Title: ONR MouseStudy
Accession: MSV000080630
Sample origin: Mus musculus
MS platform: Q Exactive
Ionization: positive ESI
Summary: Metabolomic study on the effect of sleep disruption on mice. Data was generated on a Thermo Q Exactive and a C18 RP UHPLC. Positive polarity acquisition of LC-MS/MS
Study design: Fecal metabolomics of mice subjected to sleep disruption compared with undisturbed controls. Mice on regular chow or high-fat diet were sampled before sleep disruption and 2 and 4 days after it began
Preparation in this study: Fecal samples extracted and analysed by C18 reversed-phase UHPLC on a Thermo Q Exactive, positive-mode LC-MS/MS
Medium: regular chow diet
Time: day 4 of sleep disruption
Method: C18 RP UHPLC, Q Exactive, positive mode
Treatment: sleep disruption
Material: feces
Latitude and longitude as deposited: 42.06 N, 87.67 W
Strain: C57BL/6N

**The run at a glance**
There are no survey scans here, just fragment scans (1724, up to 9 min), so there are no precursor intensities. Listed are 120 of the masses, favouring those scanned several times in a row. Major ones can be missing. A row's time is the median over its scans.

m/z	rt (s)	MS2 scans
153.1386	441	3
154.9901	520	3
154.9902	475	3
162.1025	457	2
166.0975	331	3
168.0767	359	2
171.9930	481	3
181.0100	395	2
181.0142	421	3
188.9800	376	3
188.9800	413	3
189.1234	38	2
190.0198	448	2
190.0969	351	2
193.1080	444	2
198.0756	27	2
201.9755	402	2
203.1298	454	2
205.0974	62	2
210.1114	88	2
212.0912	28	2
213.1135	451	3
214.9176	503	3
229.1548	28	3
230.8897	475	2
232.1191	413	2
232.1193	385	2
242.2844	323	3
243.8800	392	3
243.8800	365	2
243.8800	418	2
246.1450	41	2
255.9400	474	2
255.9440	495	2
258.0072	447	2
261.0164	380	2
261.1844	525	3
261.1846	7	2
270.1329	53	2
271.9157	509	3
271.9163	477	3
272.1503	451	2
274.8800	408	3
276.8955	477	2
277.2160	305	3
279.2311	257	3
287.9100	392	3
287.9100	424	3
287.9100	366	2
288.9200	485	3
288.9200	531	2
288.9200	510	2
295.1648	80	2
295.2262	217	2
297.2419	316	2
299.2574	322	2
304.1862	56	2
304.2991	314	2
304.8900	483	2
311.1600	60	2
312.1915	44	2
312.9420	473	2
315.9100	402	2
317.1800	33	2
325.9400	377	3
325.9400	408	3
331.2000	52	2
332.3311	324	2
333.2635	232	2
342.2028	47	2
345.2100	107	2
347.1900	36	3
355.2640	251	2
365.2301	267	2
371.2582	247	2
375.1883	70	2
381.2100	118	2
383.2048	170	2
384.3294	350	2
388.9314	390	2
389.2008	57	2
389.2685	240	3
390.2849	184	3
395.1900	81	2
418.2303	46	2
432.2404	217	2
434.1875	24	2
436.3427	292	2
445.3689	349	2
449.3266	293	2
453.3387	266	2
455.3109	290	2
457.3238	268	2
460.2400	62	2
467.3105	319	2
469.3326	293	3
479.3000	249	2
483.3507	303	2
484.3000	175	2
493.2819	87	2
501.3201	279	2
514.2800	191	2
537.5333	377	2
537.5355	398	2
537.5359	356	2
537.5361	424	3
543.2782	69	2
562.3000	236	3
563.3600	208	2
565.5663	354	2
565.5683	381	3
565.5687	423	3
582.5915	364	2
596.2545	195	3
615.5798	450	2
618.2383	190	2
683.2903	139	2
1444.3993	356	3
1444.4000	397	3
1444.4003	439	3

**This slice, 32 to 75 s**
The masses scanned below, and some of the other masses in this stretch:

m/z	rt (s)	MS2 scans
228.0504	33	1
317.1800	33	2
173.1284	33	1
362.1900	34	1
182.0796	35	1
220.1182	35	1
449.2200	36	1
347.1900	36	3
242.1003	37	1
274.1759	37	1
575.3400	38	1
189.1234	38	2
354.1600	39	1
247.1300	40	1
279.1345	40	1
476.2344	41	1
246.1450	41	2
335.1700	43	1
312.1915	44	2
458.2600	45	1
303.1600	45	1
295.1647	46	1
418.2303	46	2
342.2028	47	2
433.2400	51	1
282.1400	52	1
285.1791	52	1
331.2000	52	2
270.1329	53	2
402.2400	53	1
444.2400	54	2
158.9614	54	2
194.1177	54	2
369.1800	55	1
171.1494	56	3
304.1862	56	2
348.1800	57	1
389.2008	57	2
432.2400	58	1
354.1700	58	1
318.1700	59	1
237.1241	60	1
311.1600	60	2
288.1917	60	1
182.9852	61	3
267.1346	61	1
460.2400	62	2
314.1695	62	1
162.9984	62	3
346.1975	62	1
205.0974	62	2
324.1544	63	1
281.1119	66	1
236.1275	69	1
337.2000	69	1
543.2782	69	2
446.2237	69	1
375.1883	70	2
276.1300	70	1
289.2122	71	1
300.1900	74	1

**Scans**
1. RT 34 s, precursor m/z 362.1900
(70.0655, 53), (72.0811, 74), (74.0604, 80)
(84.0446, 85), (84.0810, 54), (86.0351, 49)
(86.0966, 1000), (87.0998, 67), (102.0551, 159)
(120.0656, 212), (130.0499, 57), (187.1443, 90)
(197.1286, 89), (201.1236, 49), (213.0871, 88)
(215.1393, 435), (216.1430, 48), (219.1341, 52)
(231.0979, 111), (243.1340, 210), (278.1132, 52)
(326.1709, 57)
Ion C15H28N3O7+, likely [M+H]+ of C15H27N3O7; structure open. Likely class: Polypeptides.
Possible structures for C15H27N3O7 [M+H]+ (probability): 0.09 Leu-Glu-Thr, CC(C)CC(N)C(=O)NC(CCC(=O)O)C(=O)NC(C(=O)O)C(C)O | 0.05 Ile-Glu-Thr, CCC(C)C(N)C(=O)NC(CCC(=O)O)C(=O)NC(C(=O)O)C(C)O | 0.04 Leu-Thr-Glu, CC(C)CC(N)C(=O)NC(C(=O)NC(CCC(=O)O)C(=O)O)C(C)O | 0.82 not listed
Peak assignments: m/z 70.0655 C4H8N+ | m/z 72.0811 C4H10N+ | m/z 74.0604 C3H8NO+ | m/z 84.0446 C4H6NO+ | m/z 84.0810 C5H10N+ | m/z 86.0966 C5H12N+ | m/z 102.0551 C4H8NO2+ | m/z 120.0656 C4H10NO3+ | m/z 130.0499 C5H8NO3+ | m/z 187.1443 C9H19N2O2+ loss of C6H9NO5 | m/z 197.1286 C10H17N2O2+ loss of C5H11NO5 | m/z 201.1236 C9H17N2O3+ loss of C6H11NO4 | m/z 213.0871 C9H13N2O4+ loss of C6H15NO3 | m/z 215.1393 C10H19N2O3+ loss of C5H9NO4 | m/z 219.1341 C9H19N2O4+ loss of C6H9NO3 | m/z 231.0979 C9H15N2O5+ loss of C6H13NO2 | m/z 243.1340 C11H19N2O4+ loss of C4H9NO3 | m/z 278.1132 C13H16N3O4+ | m/z 326.1709 C15H24N3O5+ loss of 2 H2O

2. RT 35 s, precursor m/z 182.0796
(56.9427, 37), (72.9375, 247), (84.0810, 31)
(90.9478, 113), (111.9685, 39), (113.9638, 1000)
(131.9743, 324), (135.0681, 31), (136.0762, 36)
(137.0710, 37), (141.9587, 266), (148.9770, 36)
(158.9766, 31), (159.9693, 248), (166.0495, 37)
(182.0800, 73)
Best ion formula, uncertain: C9H12NO3+. The call may need more than this one scan. Much of the strong signal is not assigned to this ion.

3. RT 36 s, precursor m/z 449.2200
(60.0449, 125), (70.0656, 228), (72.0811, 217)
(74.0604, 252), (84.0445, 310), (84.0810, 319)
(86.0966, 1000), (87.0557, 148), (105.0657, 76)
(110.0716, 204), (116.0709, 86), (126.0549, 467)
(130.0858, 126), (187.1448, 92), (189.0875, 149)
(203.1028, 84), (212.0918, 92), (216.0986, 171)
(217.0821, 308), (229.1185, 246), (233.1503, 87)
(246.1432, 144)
Mass differences fit C8H13NO5 to 246.1432. Small ions: 116.0709 C5H10NO2+, 87.0557 C3H7N2O+, 86.0966 C5H12N+, 84.0810 C5H10N+, 84.0445 C4H6NO+, 74.0604 C3H8NO+, 72.0811 C4H10N+, 70.0656 C4H8N+, 60.0449 C2H6NO+.

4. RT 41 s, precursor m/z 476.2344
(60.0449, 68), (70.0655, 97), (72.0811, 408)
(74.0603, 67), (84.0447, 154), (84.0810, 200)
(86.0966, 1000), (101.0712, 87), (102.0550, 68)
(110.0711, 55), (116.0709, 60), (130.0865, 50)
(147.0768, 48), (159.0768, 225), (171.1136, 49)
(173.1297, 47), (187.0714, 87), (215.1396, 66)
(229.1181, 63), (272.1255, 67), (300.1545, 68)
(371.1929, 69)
Best ion formula, uncertain: C19H34N5O9+.
Peak assignments: m/z 60.0449 C2H6NO+ | m/z 70.0655 C4H8N+ | m/z 72.0811 C4H10N+ | m/z 74.0603 C3H8NO+ | m/z 84.0447 C4H6NO+ | m/z 84.0810 C5H10N+ | m/z 86.0966 C5H12N+ | m/z 101.0712 C4H9N2O+ | m/z 102.0550 C4H8NO2+ | m/z 110.0711 C5H8N3+ | m/z 116.0709 C5H10NO2+ | m/z 130.0865 C6H12NO2+ | m/z 147.0768 C5H11N2O3+ | m/z 159.0768 C6H11N2O3+ | m/z 171.1136 C8H15N2O2+ | m/z 173.1297 C8H17N2O2+ | m/z 187.0714 C7H11N2O4+ | m/z 215.1396 C10H19N2O3+ | m/z 229.1181 C10H17N2O4+ | m/z 300.1545 C13H22N3O5+ loss of C6H12N2O4 | m/z 371.1929 C16H27N4O6+ loss of C3H7NO3

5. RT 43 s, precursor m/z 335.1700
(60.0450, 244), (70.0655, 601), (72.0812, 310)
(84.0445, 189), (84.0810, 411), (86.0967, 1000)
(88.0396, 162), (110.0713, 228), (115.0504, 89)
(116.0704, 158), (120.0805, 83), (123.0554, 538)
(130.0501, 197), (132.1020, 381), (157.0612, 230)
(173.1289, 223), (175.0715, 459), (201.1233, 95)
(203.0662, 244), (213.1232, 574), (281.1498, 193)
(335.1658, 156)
Ion C16H23N4O4+, likely [M+H]+ of C16H22N4O4; structure open. Likely class: Carboxylic acids and derivatives. A better scan would help confirm this.
Possible structures for C16H22N4O4 [M+H]+ (probability): 0.18 O=C(O)C1CCCN1C(=O)C1CCCN1C(=O)CCc1cnc[nH]1 (in silico) | 0.82 not listed
Peak assignments: m/z 60.0450 C2H6NO+ | m/z 70.0655 C4H8N+ | m/z 72.0812 C4H10N+ | m/z 84.0445 C4H6NO+ | m/z 84.0810 C5H10N+ | m/z 86.0967 C5H12N+ | m/z 88.0396 C3H6NO2+ | m/z 110.0713 C5H8N3+ | m/z 115.0504 C4H7N2O2+ | m/z 116.0704 C5H10NO2+ | m/z 120.0805 C8H10N+ | m/z 123.0554 C6H7N2O+ | m/z 130.0501 C5H8NO3+ | m/z 132.1020 C6H14NO2+ | m/z 157.0612 C6H9N2O3+ loss of C10H14N2O | m/z 173.1289 C8H17N2O2+ loss of C8H6N2O2 | m/z 175.0715 C6H11N2O4+ loss of C10H12N2 | m/z 201.1233 C9H17N2O3+ loss of C7H6N2O | m/z 213.1232 C10H17N2O3+ loss of C6H6N2O | m/z 281.1498 C14H21N2O4+ loss of C2H2N2

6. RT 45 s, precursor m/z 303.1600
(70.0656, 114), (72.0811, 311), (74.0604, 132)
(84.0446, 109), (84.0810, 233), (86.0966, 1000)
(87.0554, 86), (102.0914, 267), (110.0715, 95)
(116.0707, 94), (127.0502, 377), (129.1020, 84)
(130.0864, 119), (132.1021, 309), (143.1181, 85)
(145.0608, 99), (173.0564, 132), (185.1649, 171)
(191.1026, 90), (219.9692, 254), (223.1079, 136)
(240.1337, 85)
Small ions: 116.0707 C5H10NO2+, 87.0554 C3H7N2O+, 86.0966 C5H12N+, 84.0810 C5H10N+, 84.0446 C4H6NO+, 74.0604 C3H8NO+, 72.0811 C4H10N+, 70.0656 C4H8N+.

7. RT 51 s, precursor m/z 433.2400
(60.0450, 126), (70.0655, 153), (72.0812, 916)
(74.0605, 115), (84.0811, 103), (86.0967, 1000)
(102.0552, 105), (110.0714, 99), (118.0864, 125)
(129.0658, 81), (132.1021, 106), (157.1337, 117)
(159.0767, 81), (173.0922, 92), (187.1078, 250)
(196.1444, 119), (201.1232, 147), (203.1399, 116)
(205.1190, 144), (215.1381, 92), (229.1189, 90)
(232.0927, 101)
Small ions: 118.0864 C5H12NO2+, 102.0552 C4H8NO2+, 86.0967 C5H12N+, 84.0811 C5H10N+, 74.0605 C3H8NO+, 72.0812 C4H10N+, 70.0655 C4H8N+, 60.0450 C2H6NO+.

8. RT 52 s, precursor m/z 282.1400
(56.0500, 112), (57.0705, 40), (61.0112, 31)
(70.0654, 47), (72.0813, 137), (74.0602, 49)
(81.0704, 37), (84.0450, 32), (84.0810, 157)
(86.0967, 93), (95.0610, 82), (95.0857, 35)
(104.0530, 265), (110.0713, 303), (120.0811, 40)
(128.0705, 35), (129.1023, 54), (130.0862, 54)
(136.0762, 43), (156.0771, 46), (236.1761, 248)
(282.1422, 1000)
Best ion formula, uncertain: C11H21N3NaO4+. This ion alone may not settle the call.
Peak assignments: m/z 56.0500 C3H6N+ | m/z 57.0705 C4H9+ | m/z 70.0654 C4H8N+ | m/z 72.0813 C4H10N+ | m/z 74.0602 C3H8NO+ | m/z 81.0704 C6H9+ | m/z 84.0450 C4H6NO+ loss of C7H15N2NaO3 | m/z 84.0810 C5H10N+ loss of C6H11N2NaO4 | m/z 86.0967 C5H12N+ loss of C6H9N2NaO4 | m/z 95.0610 C5H7N2+ loss of C6H14NNaO4 | m/z 95.0857 C7H11+ loss of C4H10N3NaO4 | m/z 110.0713 C5H8N3+ loss of C6H13NaO4 | m/z 120.0811 C8H10N+ | m/z 128.0705 C6H10NO2+ loss of C5H11N2NaO2 | m/z 129.1023 C6H13N2O+ loss of C5H8NNaO3 | m/z 130.0862 C6H12NO2+ loss of C5H9N2NaO2 | m/z 136.0762 C8H10NO+ | m/z 156.0771 C6H10N3O2+ loss of C5H11NaO2 | m/z 282.1422 C11H21N3NaO4+ (precursor)

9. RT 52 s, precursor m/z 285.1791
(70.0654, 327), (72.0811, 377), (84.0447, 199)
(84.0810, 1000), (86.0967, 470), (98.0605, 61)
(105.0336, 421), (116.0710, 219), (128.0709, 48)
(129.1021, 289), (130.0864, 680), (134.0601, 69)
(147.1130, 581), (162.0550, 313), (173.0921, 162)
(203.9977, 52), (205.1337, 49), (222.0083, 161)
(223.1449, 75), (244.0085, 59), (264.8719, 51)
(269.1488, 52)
Small ions: 116.0710 C5H10NO2+, 86.0967 C5H12N+, 84.0810 C5H10N+, 84.0447 C4H6NO+, 72.0811 C4H10N+, 70.0654 C4H8N+. Tentative formulas, best first: C14H25N2O4+, score 0.17. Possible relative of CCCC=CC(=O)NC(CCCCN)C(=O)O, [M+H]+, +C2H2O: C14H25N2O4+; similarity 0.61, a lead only.

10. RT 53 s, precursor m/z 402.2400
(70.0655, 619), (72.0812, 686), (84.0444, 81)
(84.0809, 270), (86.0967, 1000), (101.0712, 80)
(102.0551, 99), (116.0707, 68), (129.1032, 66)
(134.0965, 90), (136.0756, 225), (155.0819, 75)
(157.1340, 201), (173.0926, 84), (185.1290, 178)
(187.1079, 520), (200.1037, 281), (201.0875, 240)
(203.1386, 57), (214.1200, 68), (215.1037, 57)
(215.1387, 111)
Small ions: 134.0965 C9H12N+, 129.1032 C6H13N2O+, 116.0707 C5H10NO2+, 102.0551 C4H8NO2+, 101.0712 C4H9N2O+, 86.0967 C5H12N+, 84.0809 C5H10N+, 84.0444 C4H6NO+, 72.0812 C4H10N+, 70.0655 C4H8N+.

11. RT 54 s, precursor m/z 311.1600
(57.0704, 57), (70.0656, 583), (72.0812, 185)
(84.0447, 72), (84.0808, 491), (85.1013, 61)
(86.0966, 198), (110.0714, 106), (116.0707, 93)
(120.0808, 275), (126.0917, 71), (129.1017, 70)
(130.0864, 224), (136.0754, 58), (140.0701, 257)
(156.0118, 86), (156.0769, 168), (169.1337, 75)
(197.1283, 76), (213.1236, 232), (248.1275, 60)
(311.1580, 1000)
Best ion formula, uncertain: C15H23N2O5+.
Peak assignments: m/z 57.0704 C4H9+ | m/z 70.0656 C4H8N+ | m/z 72.0812 C4H10N+ | m/z 84.0447 C4H6NO+ | m/z 84.0808 C5H10N+ | m/z 85.1013 C6H13+ | m/z 86.0966 C5H12N+ | m/z 116.0707 C5H10NO2+ loss of C10H13NO3 | m/z 120.0808 C8H10N+ loss of C7H13NO5 | m/z 126.0917 C7H12NO+ loss of C8H11NO4 | m/z 129.1017 C6H13N2O+ loss of C9H10O4 | m/z 130.0864 C6H12NO2+ loss of C9H11NO3 | m/z 136.0754 C8H10NO+ loss of C7H13NO4 | m/z 140.0701 C7H10NO2+ loss of C8H13NO3 | m/z 169.1337 C9H17N2O+ loss of C6H6O4 | m/z 197.1283 C10H17N2O2+ loss of C5H6O3 | m/z 213.1236 C10H17N2O3+ loss of C5H6O2 | m/z 248.1275 C14H18NO3+ loss of CH5NO2 | m/z 311.1580 C15H23N2O5+ (precursor)

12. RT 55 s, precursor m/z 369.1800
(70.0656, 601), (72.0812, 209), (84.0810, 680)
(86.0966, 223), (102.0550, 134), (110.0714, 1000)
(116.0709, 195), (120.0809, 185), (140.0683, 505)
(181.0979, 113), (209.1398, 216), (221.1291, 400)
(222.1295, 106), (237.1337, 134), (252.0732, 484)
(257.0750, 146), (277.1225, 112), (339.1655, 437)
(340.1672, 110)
Small ions: 120.0809 C8H10N+, 116.0709 C5H10NO2+, 102.0550 C4H8NO2+, 86.0966 C5H12N+, 84.0810 C5H10N+, 72.0812 C4H10N+, 70.0656 C4H8N+.

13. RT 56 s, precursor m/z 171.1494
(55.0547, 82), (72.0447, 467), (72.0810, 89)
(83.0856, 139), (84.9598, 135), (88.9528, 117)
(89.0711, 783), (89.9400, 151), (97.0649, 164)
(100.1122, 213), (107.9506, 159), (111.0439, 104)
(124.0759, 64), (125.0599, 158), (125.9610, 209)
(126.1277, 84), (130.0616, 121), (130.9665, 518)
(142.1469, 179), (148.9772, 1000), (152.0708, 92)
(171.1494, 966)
Ion C9H19N2O+, likely [M+H]+ of C9H18N2O; structure open.

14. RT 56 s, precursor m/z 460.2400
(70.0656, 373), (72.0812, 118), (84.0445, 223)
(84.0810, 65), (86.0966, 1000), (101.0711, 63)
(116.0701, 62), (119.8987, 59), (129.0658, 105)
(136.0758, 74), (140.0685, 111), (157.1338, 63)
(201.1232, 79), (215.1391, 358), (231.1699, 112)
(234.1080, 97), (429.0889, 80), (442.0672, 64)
Ion C19H34N5O8+, likely [M+H]+ of C19H33N5O8; structure open. A better scan would help confirm this.
Peak assignments: m/z 70.0656 C4H8N+ | m/z 72.0812 C4H10N+ | m/z 84.0445 C4H6NO+ | m/z 84.0810 C5H10N+ | m/z 86.0966 C5H12N+ | m/z 101.0711 C4H9N2O+ | m/z 116.0701 C5H10NO2+ | m/z 129.0658 C5H9N2O2+ | m/z 136.0758 C8H10NO+ | m/z 140.0685 C5H8N4O+• | m/z 157.1338 C8H17N2O+ | m/z 201.1232 C9H17N2O3+ | m/z 215.1391 C10H19N2O3+ | m/z 231.1699 C11H23N2O3+ | m/z 234.1080 C8H16N3O5+

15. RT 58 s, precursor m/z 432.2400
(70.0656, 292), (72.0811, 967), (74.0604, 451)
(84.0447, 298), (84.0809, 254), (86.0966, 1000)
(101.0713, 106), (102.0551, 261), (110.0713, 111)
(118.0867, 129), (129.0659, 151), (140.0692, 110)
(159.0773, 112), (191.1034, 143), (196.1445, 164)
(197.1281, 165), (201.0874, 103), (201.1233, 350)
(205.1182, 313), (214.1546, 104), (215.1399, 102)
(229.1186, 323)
Small ions: 118.0867 C5H12NO2+, 102.0551 C4H8NO2+, 101.0713 C4H9N2O+, 86.0966 C5H12N+, 84.0809 C5H10N+, 84.0447 C4H6NO+, 74.0604 C3H8NO+, 72.0811 C4H10N+, 70.0656 C4H8N+.

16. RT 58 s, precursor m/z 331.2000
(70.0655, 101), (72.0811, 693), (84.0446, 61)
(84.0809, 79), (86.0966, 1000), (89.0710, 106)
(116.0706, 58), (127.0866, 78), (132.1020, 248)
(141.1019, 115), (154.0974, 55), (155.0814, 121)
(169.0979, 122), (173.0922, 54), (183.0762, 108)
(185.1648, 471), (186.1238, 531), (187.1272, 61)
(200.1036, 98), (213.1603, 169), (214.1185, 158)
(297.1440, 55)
[M+H]+ of C14H26N4O5; a weak lead is Asn-Val-Val, CC(C)C(NC(=O)C(NC(=O)C(N)CC(N)=O)C(C)C)C(=O)O or something close to it. Likely class: Polypeptides.
Possible structures for C14H26N4O5 [M+H]+ (probability): 0.37 Asn-Val-Val, CC(C)C(NC(=O)C(NC(=O)C(N)CC(N)=O)C(C)C)C(=O)O | 0.63 not listed
Peak assignments: m/z 70.0655 C4H8N+ | m/z 72.0811 C4H10N+ | m/z 84.0446 C4H6NO+ | m/z 84.0809 C5H10N+ | m/z 86.0966 C5H12N+ | m/z 89.0710 C3H9N2O+ | m/z 116.0706 C5H10NO2+ | m/z 127.0866 C6H11N2O+ | m/z 132.1020 C6H14NO2+ loss of C8H13N3O3 | m/z 141.1019 C7H13N2O+ loss of C7H14N2O4 | m/z 154.0974 C7H12N3O+ loss of C7H15NO4 | m/z 155.0814 C7H11N2O2+ loss of C7H16N2O3 | m/z 169.0979 C8H13N2O2+ loss of C6H14N2O3 | m/z 173.0922 C7H13N2O3+ loss of C7H14N2O2 | m/z 183.0762 C8H11N2O3+ loss of C6H16N2O2 | m/z 185.1648 C10H21N2O+ loss of C4H6N2O4 | m/z 186.1238 C8H16N3O2+ loss of C6H11NO3 | m/z 200.1036 C8H14N3O3+ loss of C6H13NO2 | m/z 213.1603 C11H21N2O2+ loss of C3H6N2O3 | m/z 214.1185 C9H16N3O3+ loss of C5H11NO2

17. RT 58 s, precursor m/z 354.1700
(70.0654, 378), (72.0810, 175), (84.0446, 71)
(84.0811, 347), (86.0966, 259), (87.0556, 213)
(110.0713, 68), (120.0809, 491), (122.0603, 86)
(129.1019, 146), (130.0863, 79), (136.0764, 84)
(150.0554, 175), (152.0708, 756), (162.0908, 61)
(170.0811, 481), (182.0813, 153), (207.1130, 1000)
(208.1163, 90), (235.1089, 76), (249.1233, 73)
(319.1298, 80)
Small ions: 136.0764 C8H10NO+, 120.0809 C8H10N+, 87.0556 C3H7N2O+, 86.0966 C5H12N+, 84.0811 C5H10N+, 84.0446 C4H6NO+, 72.0810 C4H10N+, 70.0654 C4H8N+.

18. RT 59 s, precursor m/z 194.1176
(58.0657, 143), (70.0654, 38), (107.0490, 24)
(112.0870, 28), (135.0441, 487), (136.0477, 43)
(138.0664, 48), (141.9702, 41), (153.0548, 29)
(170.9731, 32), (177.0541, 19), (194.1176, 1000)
Ion C11H16NO2+, likely [M]+ of C11H16NO2; structure open.
Possible structures for C11H16NO2 [M]+ (probability): 0.55 (4-carboxyphenyl)methyl-trimethylazanium, C[N+](C)(C)Cc1ccc(C(=O)O)cc1 | 0.06 (3-carboxyphenyl)methyl-trimethylazanium, C[N+](C)(C)Cc1cccc(C(=O)O)c1 | 0.39 not listed
Peak assignments: m/z 58.0657 C3H8N+ loss of C8H8O2 | m/z 70.0654 C4H8N+ loss of C7H8O2 | m/z 107.0490 C7H7O+ loss of C4H9NO | m/z 135.0441 C8H7O2+ loss of C3H9N | m/z 194.1176 C11H16NO2+ (precursor)

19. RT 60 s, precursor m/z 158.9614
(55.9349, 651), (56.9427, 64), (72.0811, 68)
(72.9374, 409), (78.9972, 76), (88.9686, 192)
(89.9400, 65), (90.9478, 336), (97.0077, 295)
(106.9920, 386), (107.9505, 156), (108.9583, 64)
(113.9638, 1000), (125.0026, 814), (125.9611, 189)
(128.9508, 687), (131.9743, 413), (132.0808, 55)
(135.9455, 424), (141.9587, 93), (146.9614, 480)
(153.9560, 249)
Reads as salt cluster ion.

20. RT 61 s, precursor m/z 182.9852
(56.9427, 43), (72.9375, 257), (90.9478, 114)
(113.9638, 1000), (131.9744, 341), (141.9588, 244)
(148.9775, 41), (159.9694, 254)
Reads as inorganic or metal-containing ion.

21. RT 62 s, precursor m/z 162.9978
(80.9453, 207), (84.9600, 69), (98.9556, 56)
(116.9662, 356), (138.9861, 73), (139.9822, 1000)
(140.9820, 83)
Reads as inorganic or metal-containing ion.

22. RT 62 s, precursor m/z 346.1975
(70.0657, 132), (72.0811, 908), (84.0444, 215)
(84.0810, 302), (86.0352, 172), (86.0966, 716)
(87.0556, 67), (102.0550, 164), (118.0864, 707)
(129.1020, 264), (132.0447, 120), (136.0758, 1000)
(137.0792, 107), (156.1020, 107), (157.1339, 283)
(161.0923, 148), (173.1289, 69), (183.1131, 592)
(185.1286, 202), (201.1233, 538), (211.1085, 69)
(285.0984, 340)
Best ion formula, uncertain: C15H28N3O6+.
Possible structures for C15H27N3O6 [M+H]+ (probability): 0.07 Leu-Asp-Val, CC(C)CC(N)C(=O)NC(CC(=O)O)C(=O)NC(C(=O)O)C(C)C | 0.06 Asp-Ile-Val, CCC(C)C(NC(=O)C(N)CC(=O)O)C(=O)NC(C(=O)O)C(C)C | 0.06 Glu-Val-Val, CC(C)C(NC(=O)C(NC(=O)C(N)CCC(=O)O)C(C)C)C(=O)O | 0.06 Ile-Asp-Val, CCC(C)C(N)C(=O)NC(CC(=O)O)C(=O)NC(C(=O)O)C(C)C | 0.75 not listed
Peak assignments: m/z 70.0657 C4H8N+ | m/z 72.0811 C4H10N+ | m/z 84.0444 C4H6NO+ | m/z 84.0810 C5H10N+ | m/z 86.0966 C5H12N+ | m/z 87.0556 C3H7N2O+ | m/z 102.0550 C4H8NO2+ | m/z 118.0864 C5H12NO2+ | m/z 129.1020 C6H13N2O+ | m/z 132.0447 C8H6NO+ | m/z 136.0758 C8H10NO+ | m/z 156.1020 C8H14NO2+ loss of C7H14N2O4 | m/z 157.1339 C8H17N2O+ loss of C7H11NO5 | m/z 161.0923 C6H13N2O3+ loss of C9H15NO3 | m/z 173.1289 C8H17N2O2+ loss of C7H11NO4 | m/z 183.1131 C9H15N2O2+ loss of C6H13NO4 | m/z 185.1286 C9H17N2O2+ loss of C6H11NO4 | m/z 201.1233 C9H17N2O3+ loss of C6H11NO3 | m/z 211.1085 C10H15N2O3+ loss of C5H13NO3

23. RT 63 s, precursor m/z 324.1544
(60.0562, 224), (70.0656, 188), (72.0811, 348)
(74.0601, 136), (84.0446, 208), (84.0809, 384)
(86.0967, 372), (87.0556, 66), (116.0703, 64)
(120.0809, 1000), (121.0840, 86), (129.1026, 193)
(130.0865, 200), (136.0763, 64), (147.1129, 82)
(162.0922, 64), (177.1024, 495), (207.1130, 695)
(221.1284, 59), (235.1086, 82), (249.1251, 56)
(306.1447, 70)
Ion C15H22N3O5+, likely [M+H]+ of C15H21N3O5; structure open.
Possible structures for C15H21N3O5 [M+H]+ (probability): 0.25 Gly-Phe-Thr, CC(O)C(NC(=O)C(Cc1ccccc1)NC(=O)CN)C(=O)O | 0.03 Phe-Gly-Thr, CC(O)C(NC(=O)CNC(=O)C(N)Cc1ccccc1)C(=O)O | 0.72 not listed
Peak assignments: m/z 70.0656 C4H8N+ | m/z 72.0811 C4H10N+ | m/z 74.0601 C3H8NO+ | m/z 84.0446 C4H6NO+ | m/z 84.0809 C5H10N+ | m/z 86.0967 C5H12N+ | m/z 87.0556 C3H7N2O+ | m/z 116.0703 C5H10NO2+ | m/z 120.0809 C8H10N+ | m/z 129.1026 C6H13N2O+ loss of C9H9NO4 | m/z 130.0865 C6H12NO2+ loss of C9H10N2O3 | m/z 136.0763 C8H10NO+ loss of C7H12N2O4 | m/z 147.1129 C6H15N2O2+ loss of C9H7NO3 | m/z 162.0922 C10H12NO+ loss of C5H10N2O4 | m/z 177.1024 C10H13N2O+ loss of C5H9NO4 | m/z 207.1130 C11H15N2O2+ loss of C4H7NO3 | m/z 221.1284 C12H17N2O2+ loss of C3H5NO3 | m/z 235.1086 C12H15N2O3+ loss of C3H7NO2 | m/z 249.1251 C13H17N2O3+ loss of C2H5NO2 | m/z 306.1447 C15H20N3O4+ loss of H2O

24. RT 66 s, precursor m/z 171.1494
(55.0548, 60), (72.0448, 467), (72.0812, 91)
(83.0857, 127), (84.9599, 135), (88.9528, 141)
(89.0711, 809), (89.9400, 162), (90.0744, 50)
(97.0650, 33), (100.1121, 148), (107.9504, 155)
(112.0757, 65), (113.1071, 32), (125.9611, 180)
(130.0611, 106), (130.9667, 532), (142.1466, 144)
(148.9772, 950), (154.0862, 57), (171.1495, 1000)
Ion C9H19N2O+, likely [M+H]+ of C9H18N2O; structure open.

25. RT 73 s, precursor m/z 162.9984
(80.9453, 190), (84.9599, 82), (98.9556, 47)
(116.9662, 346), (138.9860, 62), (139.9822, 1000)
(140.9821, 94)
Reads as inorganic or metal-containing ion.

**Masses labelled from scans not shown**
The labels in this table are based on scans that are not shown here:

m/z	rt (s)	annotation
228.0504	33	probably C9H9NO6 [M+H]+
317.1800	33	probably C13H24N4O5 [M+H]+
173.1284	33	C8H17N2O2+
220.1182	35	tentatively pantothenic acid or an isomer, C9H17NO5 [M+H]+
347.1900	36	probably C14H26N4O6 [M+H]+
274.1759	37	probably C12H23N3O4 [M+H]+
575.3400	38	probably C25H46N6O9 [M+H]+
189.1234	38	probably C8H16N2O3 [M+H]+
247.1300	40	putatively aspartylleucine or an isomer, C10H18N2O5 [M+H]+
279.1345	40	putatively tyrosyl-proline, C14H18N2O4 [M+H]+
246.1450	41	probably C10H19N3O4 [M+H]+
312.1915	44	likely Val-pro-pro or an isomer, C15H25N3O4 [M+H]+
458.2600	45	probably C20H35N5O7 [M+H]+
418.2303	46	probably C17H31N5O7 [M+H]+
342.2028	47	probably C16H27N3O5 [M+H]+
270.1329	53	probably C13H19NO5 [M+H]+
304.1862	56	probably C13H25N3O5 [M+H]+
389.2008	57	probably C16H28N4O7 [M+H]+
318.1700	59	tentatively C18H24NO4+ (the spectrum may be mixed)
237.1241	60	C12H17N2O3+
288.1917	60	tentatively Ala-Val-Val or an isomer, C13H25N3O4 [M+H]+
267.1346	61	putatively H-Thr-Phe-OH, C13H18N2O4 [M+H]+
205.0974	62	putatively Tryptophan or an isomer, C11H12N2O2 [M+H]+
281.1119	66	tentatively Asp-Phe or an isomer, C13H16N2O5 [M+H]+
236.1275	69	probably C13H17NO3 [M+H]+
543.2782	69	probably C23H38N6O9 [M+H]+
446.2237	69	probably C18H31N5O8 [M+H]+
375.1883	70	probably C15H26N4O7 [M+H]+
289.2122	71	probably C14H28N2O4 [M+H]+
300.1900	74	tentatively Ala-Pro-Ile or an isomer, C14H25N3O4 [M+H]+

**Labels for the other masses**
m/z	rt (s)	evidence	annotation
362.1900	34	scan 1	probably C15H27N3O7 [M+H]+
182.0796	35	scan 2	tentatively C9H12NO3+ (the spectrum may be mixed)
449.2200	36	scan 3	unassigned
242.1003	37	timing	probably [M+Na]+ of the molecule that gives 220.1182 (tentatively pantothenic acid or an isomer)
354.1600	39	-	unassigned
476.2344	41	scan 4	tentatively C19H34N5O9+
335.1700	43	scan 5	probably C16H22N4O4 [M+H]+
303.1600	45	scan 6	unassigned
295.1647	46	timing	probably [M+H-NH3]+ of the molecule that gives 312.1915 (likely Val-pro-pro or an isomer)
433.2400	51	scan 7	unassigned
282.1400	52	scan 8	tentatively C11H21N3NaO4+
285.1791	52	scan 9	unassigned
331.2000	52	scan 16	tentatively Asn-Val-Val or an isomer, C14H26N4O5 [M+H]+
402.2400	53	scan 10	unassigned
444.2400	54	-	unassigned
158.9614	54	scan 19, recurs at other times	probably a salt cluster ion (perhaps background, or a peak's tail)
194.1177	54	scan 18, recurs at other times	probably C11H16NO2 [M]+ (perhaps background, or a peak's tail)
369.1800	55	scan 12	unassigned
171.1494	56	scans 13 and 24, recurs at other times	probably C9H18N2O [M+H]+ (perhaps background, or a peak's tail)
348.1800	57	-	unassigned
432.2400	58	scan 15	unassigned
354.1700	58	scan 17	unassigned
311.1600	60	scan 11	tentatively C15H23N2O5+
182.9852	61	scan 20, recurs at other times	probably an inorganic or metal-containing ion (perhaps background, or a peak's tail)
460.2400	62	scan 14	probably C19H33N5O8 [M+H]+
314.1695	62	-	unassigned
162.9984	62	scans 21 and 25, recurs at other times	probably an inorganic or metal-containing ion (perhaps background, or a peak's tail)
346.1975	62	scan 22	tentatively C15H28N3O6+
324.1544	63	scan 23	probably C15H21N3O5 [M+H]+
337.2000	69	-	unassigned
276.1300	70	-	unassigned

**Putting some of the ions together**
- At 35 s, 2 masses probably come from one molecule, tentatively pantothenic acid or an isomer (C9H17NO5): 220.1182 [M+H]+ and 242.1003 [M+Na]+.
- At 44 s, 2 masses probably come from one molecule, likely Val-pro-pro or an isomer (C15H25N3O4): 312.1915 [M+H]+ and 295.1647 [M+H-NH3]+.